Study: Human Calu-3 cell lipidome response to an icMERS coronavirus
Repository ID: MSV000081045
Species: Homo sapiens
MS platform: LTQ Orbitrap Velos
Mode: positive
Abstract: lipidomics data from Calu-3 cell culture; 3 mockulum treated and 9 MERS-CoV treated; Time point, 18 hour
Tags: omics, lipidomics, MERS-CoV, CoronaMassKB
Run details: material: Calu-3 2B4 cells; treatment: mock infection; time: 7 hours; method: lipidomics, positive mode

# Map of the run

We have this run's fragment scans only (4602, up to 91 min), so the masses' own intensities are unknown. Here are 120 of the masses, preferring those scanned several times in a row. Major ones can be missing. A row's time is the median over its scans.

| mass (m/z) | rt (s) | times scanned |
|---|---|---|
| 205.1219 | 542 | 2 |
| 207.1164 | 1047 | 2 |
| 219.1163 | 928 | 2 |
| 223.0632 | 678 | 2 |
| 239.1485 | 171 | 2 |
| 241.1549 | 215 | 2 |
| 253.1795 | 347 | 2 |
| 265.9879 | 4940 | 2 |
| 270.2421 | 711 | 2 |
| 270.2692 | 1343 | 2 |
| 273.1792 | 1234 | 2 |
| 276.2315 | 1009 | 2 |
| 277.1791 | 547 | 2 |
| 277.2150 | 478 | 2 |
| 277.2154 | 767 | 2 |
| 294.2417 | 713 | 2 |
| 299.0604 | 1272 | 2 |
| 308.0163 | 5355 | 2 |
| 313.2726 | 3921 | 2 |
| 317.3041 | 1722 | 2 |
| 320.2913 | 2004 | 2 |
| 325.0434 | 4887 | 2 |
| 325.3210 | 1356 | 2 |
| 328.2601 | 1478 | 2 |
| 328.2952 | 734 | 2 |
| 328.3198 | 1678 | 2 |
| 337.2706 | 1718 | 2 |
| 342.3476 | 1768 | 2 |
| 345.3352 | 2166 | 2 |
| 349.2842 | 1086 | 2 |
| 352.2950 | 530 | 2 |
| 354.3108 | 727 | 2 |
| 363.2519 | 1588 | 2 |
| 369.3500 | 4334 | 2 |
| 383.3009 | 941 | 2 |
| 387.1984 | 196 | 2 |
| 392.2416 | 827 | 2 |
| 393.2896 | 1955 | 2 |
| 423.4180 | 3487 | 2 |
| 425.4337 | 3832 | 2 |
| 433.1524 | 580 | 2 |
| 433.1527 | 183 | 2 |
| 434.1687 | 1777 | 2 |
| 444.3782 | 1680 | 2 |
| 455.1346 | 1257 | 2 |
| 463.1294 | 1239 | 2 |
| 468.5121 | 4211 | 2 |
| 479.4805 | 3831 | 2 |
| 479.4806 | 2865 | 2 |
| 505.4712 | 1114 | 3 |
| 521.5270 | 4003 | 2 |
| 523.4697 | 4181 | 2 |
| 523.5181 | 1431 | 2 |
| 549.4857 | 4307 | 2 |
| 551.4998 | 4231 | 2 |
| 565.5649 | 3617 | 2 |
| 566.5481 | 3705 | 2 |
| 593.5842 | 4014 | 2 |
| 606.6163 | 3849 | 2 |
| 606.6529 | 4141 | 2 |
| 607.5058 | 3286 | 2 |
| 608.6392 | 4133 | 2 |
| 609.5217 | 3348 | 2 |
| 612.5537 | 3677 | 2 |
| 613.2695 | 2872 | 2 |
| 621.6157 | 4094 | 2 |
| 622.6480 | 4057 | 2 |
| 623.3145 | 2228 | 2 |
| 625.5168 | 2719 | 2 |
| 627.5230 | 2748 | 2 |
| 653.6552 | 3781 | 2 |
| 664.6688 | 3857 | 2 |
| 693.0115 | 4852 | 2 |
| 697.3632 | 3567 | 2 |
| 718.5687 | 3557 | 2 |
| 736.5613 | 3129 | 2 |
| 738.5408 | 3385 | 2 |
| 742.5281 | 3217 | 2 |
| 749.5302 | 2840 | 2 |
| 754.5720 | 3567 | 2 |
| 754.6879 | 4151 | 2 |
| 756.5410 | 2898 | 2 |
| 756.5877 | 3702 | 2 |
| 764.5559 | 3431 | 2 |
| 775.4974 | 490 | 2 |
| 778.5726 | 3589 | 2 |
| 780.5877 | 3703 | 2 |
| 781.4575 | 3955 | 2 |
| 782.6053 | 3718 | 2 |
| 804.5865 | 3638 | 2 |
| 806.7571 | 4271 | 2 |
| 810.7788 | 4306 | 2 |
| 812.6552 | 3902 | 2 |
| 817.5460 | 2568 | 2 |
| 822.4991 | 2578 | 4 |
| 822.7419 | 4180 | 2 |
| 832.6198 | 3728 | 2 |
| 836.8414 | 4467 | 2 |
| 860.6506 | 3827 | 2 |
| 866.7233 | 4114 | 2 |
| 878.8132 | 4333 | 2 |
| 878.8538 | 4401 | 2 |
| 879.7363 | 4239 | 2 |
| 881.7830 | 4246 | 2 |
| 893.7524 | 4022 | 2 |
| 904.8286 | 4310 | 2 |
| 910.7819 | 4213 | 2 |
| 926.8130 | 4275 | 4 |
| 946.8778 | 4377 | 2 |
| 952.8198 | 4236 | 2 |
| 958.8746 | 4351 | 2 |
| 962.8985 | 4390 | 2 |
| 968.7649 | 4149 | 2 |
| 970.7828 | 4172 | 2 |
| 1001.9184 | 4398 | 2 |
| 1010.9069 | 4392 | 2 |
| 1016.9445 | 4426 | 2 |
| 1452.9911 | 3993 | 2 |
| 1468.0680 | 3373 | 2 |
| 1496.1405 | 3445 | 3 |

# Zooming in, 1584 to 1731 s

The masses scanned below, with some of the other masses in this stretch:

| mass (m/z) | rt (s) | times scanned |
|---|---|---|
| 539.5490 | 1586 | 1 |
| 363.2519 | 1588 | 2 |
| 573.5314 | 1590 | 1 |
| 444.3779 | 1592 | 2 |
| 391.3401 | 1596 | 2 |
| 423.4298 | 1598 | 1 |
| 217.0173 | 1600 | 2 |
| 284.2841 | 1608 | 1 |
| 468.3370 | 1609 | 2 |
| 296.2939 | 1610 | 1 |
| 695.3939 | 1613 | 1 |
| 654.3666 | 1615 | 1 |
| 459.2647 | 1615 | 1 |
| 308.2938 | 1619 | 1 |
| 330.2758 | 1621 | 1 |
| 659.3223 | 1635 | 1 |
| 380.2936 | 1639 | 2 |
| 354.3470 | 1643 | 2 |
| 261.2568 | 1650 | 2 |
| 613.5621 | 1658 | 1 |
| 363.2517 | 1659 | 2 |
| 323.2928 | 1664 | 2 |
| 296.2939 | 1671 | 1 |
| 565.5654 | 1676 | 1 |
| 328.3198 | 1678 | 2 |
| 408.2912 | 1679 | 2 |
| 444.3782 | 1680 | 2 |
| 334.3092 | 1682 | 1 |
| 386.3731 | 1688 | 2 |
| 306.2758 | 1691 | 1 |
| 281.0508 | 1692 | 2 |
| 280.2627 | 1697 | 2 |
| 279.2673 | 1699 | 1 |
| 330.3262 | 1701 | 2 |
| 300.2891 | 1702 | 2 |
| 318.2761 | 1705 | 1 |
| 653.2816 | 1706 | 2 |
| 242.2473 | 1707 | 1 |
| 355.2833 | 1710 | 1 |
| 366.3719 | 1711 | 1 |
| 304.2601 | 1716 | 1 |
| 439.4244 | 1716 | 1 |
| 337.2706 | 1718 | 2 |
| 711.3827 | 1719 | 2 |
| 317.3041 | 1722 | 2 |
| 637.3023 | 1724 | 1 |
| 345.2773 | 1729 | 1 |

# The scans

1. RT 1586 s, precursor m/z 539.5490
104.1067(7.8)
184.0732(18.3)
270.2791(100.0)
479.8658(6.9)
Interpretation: Ion formula probably C34H71N2O2+. Estimated probability 0.73.
Annotated peaks:
  104.1067: C5H14NO+
  270.2791: C17H36NO+

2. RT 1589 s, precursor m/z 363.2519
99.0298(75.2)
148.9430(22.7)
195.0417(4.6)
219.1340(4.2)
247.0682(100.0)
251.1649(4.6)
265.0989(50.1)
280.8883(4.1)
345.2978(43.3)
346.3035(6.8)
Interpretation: Ion formula probably C22H35O4+. Some main peaks are unassigned, so the spectrum may be mixed.

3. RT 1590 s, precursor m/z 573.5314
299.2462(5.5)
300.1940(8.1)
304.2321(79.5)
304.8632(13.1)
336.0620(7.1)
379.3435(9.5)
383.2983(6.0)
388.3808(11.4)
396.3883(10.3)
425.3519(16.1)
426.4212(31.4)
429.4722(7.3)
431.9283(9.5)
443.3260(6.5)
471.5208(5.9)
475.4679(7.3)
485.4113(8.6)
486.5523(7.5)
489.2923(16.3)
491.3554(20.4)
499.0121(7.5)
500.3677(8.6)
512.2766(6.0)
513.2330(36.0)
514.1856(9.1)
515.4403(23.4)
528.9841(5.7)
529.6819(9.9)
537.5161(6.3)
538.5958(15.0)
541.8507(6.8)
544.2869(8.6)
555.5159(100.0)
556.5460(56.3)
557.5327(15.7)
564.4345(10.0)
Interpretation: Ion formula probably C35H70N2NaO2+. Another ion of the same compound would help confirm this.

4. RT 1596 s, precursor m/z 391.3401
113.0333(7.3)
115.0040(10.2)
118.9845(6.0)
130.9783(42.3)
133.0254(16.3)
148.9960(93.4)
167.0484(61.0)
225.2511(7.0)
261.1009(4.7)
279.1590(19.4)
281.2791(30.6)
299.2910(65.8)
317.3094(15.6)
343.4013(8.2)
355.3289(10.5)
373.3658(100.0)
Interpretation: Ion formula C22H47O5+; adduct and structure open. This scan alone may not settle the call. Some main peaks are unassigned, so the spectrum may be mixed.

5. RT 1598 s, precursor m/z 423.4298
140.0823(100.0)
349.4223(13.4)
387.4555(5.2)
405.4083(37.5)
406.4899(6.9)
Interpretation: Ion formula probably C27H55N2O+. This scan alone may not settle the call. Some main peaks are unassigned, so the spectrum may be mixed.

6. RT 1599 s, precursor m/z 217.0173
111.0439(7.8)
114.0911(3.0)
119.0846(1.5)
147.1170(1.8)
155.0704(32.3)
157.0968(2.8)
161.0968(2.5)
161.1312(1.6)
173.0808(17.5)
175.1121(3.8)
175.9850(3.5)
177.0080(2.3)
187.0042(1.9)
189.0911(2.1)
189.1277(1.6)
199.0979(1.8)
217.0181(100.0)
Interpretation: Fragments with one fitting formula: 111.0439 C6H7O2+. No confident formula. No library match.

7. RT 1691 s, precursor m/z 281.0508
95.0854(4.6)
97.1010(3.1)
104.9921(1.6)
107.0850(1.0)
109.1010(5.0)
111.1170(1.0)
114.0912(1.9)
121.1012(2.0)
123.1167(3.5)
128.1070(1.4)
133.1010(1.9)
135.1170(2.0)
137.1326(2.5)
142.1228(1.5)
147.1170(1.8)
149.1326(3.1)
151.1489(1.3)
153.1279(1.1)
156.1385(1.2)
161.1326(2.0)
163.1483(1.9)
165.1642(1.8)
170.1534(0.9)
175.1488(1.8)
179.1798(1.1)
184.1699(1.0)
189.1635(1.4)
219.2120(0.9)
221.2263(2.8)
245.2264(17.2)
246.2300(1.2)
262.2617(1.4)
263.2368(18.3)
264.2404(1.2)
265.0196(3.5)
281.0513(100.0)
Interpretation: No confident formula. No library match.

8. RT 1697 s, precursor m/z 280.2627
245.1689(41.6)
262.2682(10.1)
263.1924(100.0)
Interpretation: Ion formula C18H34NO+; adduct and structure open. This scan alone may not settle the call. Some main peaks are unassigned, so the spectrum may be mixed.

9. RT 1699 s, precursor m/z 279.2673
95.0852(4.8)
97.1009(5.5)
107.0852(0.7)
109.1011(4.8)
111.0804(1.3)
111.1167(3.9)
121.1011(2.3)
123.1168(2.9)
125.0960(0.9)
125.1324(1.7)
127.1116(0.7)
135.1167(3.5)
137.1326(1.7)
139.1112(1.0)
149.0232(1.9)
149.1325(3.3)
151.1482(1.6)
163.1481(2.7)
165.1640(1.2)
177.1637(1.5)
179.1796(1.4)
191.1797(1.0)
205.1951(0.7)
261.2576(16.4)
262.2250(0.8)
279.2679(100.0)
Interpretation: A weak lead: FA 19:1, C19H36O2, [M+H-H2O]+. Estimated probability 0.52.
Annotated peaks:
  95.0852: C7H11+
  97.1009: C7H13+
  107.0852: C8H11+
  109.1011: C8H13+
  111.0804: C7H11O+
  111.1167: C8H15+
  121.1011: C9H13+
  123.1168: C9H15+
  125.0960: C8H13O+
  125.1324: C9H17+
  127.1116: C8H15O+
  135.1167: C10H15+
  137.1326: C10H17+
  139.1112: C9H15O+
  149.1325: C11H17+
  151.1482: C11H19+
  163.1481: C12H19+
  165.1640: C12H21+
  177.1637: C13H21+
  179.1796: C13H23+
  191.1797: C14H23+ loss of C5H12O
  205.1951: C15H25+ loss of C4H10O
  261.2576: C19H33+ loss of H2O
  279.2679: precursor

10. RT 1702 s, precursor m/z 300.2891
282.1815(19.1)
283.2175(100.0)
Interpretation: Ion formula C18H38NO2+; adduct and structure open. Some main peaks are unassigned, so the spectrum may be mixed.

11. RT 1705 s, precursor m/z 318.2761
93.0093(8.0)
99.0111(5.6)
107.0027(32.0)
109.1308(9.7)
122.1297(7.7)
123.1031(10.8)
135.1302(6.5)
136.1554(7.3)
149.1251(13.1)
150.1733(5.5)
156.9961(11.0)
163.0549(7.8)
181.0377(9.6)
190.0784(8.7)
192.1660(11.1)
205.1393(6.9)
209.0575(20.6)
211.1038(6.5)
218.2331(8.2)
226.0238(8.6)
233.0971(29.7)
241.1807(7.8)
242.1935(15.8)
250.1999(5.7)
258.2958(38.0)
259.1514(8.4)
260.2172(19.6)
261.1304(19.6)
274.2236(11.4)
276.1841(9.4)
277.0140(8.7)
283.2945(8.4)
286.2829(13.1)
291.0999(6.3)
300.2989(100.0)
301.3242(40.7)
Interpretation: Ion formula probably C19H37NNaO+. Another ion of the same compound would help confirm this.

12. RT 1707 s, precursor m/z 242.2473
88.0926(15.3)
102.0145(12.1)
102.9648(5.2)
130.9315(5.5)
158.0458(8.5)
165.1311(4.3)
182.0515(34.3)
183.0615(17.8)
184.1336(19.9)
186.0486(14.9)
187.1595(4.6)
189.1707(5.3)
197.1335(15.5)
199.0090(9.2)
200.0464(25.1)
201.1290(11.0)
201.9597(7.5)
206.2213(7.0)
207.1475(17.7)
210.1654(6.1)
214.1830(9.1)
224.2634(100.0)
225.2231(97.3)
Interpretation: Ion formula probably C15H32NO+. Some main peaks are unassigned, so the spectrum may be mixed.

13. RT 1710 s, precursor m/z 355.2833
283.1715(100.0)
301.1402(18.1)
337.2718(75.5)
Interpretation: Ion formula C21H39O4+; adduct and structure open. This scan alone may not settle the call.

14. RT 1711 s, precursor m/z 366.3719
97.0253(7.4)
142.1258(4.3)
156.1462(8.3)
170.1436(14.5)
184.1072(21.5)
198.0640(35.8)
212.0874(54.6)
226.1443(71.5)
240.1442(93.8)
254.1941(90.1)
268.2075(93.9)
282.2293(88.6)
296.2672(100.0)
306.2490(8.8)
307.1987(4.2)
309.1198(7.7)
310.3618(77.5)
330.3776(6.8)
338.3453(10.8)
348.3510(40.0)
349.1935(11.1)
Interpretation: Ion formula probably C24H48NO+. This scan alone may not settle the call. Some main peaks are unassigned, so the spectrum may be mixed.

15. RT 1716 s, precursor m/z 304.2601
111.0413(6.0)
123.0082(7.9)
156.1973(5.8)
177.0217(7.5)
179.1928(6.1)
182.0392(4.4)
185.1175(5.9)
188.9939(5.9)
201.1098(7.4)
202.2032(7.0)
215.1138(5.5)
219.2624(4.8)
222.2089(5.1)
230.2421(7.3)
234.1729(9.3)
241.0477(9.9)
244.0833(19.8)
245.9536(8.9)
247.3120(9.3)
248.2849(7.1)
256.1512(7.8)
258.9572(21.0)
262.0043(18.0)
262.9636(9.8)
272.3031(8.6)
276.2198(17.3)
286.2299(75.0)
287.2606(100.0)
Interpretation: Ion formula C18H35NNaO+; adduct and structure open. Another ion of the same compound would help confirm this.

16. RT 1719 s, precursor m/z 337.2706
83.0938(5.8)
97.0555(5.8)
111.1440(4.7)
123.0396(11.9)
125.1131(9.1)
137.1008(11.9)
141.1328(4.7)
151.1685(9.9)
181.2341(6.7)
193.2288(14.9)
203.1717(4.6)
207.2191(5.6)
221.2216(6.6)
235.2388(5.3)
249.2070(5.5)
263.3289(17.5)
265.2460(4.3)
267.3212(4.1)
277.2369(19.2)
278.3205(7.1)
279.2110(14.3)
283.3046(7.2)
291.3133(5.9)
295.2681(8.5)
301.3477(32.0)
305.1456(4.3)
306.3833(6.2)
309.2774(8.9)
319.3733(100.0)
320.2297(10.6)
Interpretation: Ion formula probably C19H38NaO3+. Another ion of the same compound would help confirm this. Some main peaks are unassigned, so the spectrum may be mixed.

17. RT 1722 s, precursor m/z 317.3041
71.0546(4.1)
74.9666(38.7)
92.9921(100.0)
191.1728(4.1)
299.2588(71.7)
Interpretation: Ion formula probably C19H41O3+. Some main peaks are unassigned, so the spectrum may be mixed.

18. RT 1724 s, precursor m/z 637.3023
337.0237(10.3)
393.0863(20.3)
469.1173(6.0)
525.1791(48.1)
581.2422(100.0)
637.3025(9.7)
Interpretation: Losses from the precursor: C4H8 to 581.2422. Formula candidates: C27H50NaO15+ 0.74. If right, neutral C27H50O15, [M+Na]+. If C27H50NaO15+: assigned product ions: 581.2422 C23H42NaO15+, 525.1791 C19H34NaO15+, 469.1173 C15H26NaO15+, 393.0863 C11H21O15+. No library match.

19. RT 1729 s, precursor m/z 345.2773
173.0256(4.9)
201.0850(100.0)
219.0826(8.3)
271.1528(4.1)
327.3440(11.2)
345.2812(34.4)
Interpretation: Ion formula C23H37O2+; adduct and structure open. This scan alone may not settle the call. Some main peaks are unassigned, so the spectrum may be mixed.

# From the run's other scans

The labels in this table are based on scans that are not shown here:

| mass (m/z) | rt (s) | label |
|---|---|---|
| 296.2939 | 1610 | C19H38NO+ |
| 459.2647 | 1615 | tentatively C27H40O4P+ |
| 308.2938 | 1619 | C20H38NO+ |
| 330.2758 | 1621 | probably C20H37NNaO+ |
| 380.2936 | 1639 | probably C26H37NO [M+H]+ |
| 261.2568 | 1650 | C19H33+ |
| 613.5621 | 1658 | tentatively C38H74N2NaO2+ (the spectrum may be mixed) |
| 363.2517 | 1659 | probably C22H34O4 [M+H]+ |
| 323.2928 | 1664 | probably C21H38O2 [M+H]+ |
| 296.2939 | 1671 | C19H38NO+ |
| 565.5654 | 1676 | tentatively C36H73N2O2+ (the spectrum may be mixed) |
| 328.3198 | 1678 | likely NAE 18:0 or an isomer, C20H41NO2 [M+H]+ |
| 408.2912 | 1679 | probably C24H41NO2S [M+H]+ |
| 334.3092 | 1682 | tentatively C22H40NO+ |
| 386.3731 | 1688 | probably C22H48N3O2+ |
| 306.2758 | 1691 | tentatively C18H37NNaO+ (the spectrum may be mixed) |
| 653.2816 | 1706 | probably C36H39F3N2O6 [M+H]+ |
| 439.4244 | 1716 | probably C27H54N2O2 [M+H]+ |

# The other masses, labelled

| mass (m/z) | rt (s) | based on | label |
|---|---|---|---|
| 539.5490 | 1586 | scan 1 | tentatively C34H71N2O2+ |
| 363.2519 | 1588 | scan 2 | tentatively C22H35O4+ (the spectrum may be mixed) |
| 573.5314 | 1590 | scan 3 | tentatively C35H70N2NaO2+ |
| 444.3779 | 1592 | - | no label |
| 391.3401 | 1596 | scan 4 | probably C22H47O5+ (the spectrum may be mixed) |
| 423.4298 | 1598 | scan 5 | tentatively C27H55N2O+ (the spectrum may be mixed) |
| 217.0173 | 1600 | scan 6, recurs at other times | no label (perhaps background, or a peak's tail) |
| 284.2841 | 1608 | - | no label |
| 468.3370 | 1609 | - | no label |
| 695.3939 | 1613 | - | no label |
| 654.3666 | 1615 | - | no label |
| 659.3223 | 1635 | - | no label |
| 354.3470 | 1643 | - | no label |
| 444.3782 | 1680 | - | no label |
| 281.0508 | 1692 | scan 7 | no label |
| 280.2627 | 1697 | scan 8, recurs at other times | probably C18H34NO+ (the spectrum may be mixed) (perhaps background, or a peak's tail) |
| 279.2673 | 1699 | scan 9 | tentatively FA 19:1, C19H36O2 [M+H-H2O]+ |
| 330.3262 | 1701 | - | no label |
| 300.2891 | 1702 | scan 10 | probably C18H38NO2+ (the spectrum may be mixed) |
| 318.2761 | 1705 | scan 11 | tentatively C19H37NNaO+ |
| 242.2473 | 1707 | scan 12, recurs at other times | tentatively C15H32NO+ (the spectrum may be mixed) (perhaps background, or a peak's tail) |
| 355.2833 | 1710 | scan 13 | probably C21H39O4+ |
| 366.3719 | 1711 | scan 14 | tentatively C24H48NO+ (the spectrum may be mixed) |
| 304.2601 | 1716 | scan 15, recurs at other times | probably C18H35NNaO+ (perhaps background, or a peak's tail) |
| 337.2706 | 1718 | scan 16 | tentatively C19H38NaO3+ (the spectrum may be mixed) |
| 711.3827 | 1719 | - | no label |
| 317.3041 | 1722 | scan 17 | tentatively C19H41O3+ (the spectrum may be mixed) |
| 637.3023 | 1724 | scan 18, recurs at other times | no label (perhaps background, or a peak's tail) |
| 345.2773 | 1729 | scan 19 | probably C23H37O2+ (the spectrum may be mixed) |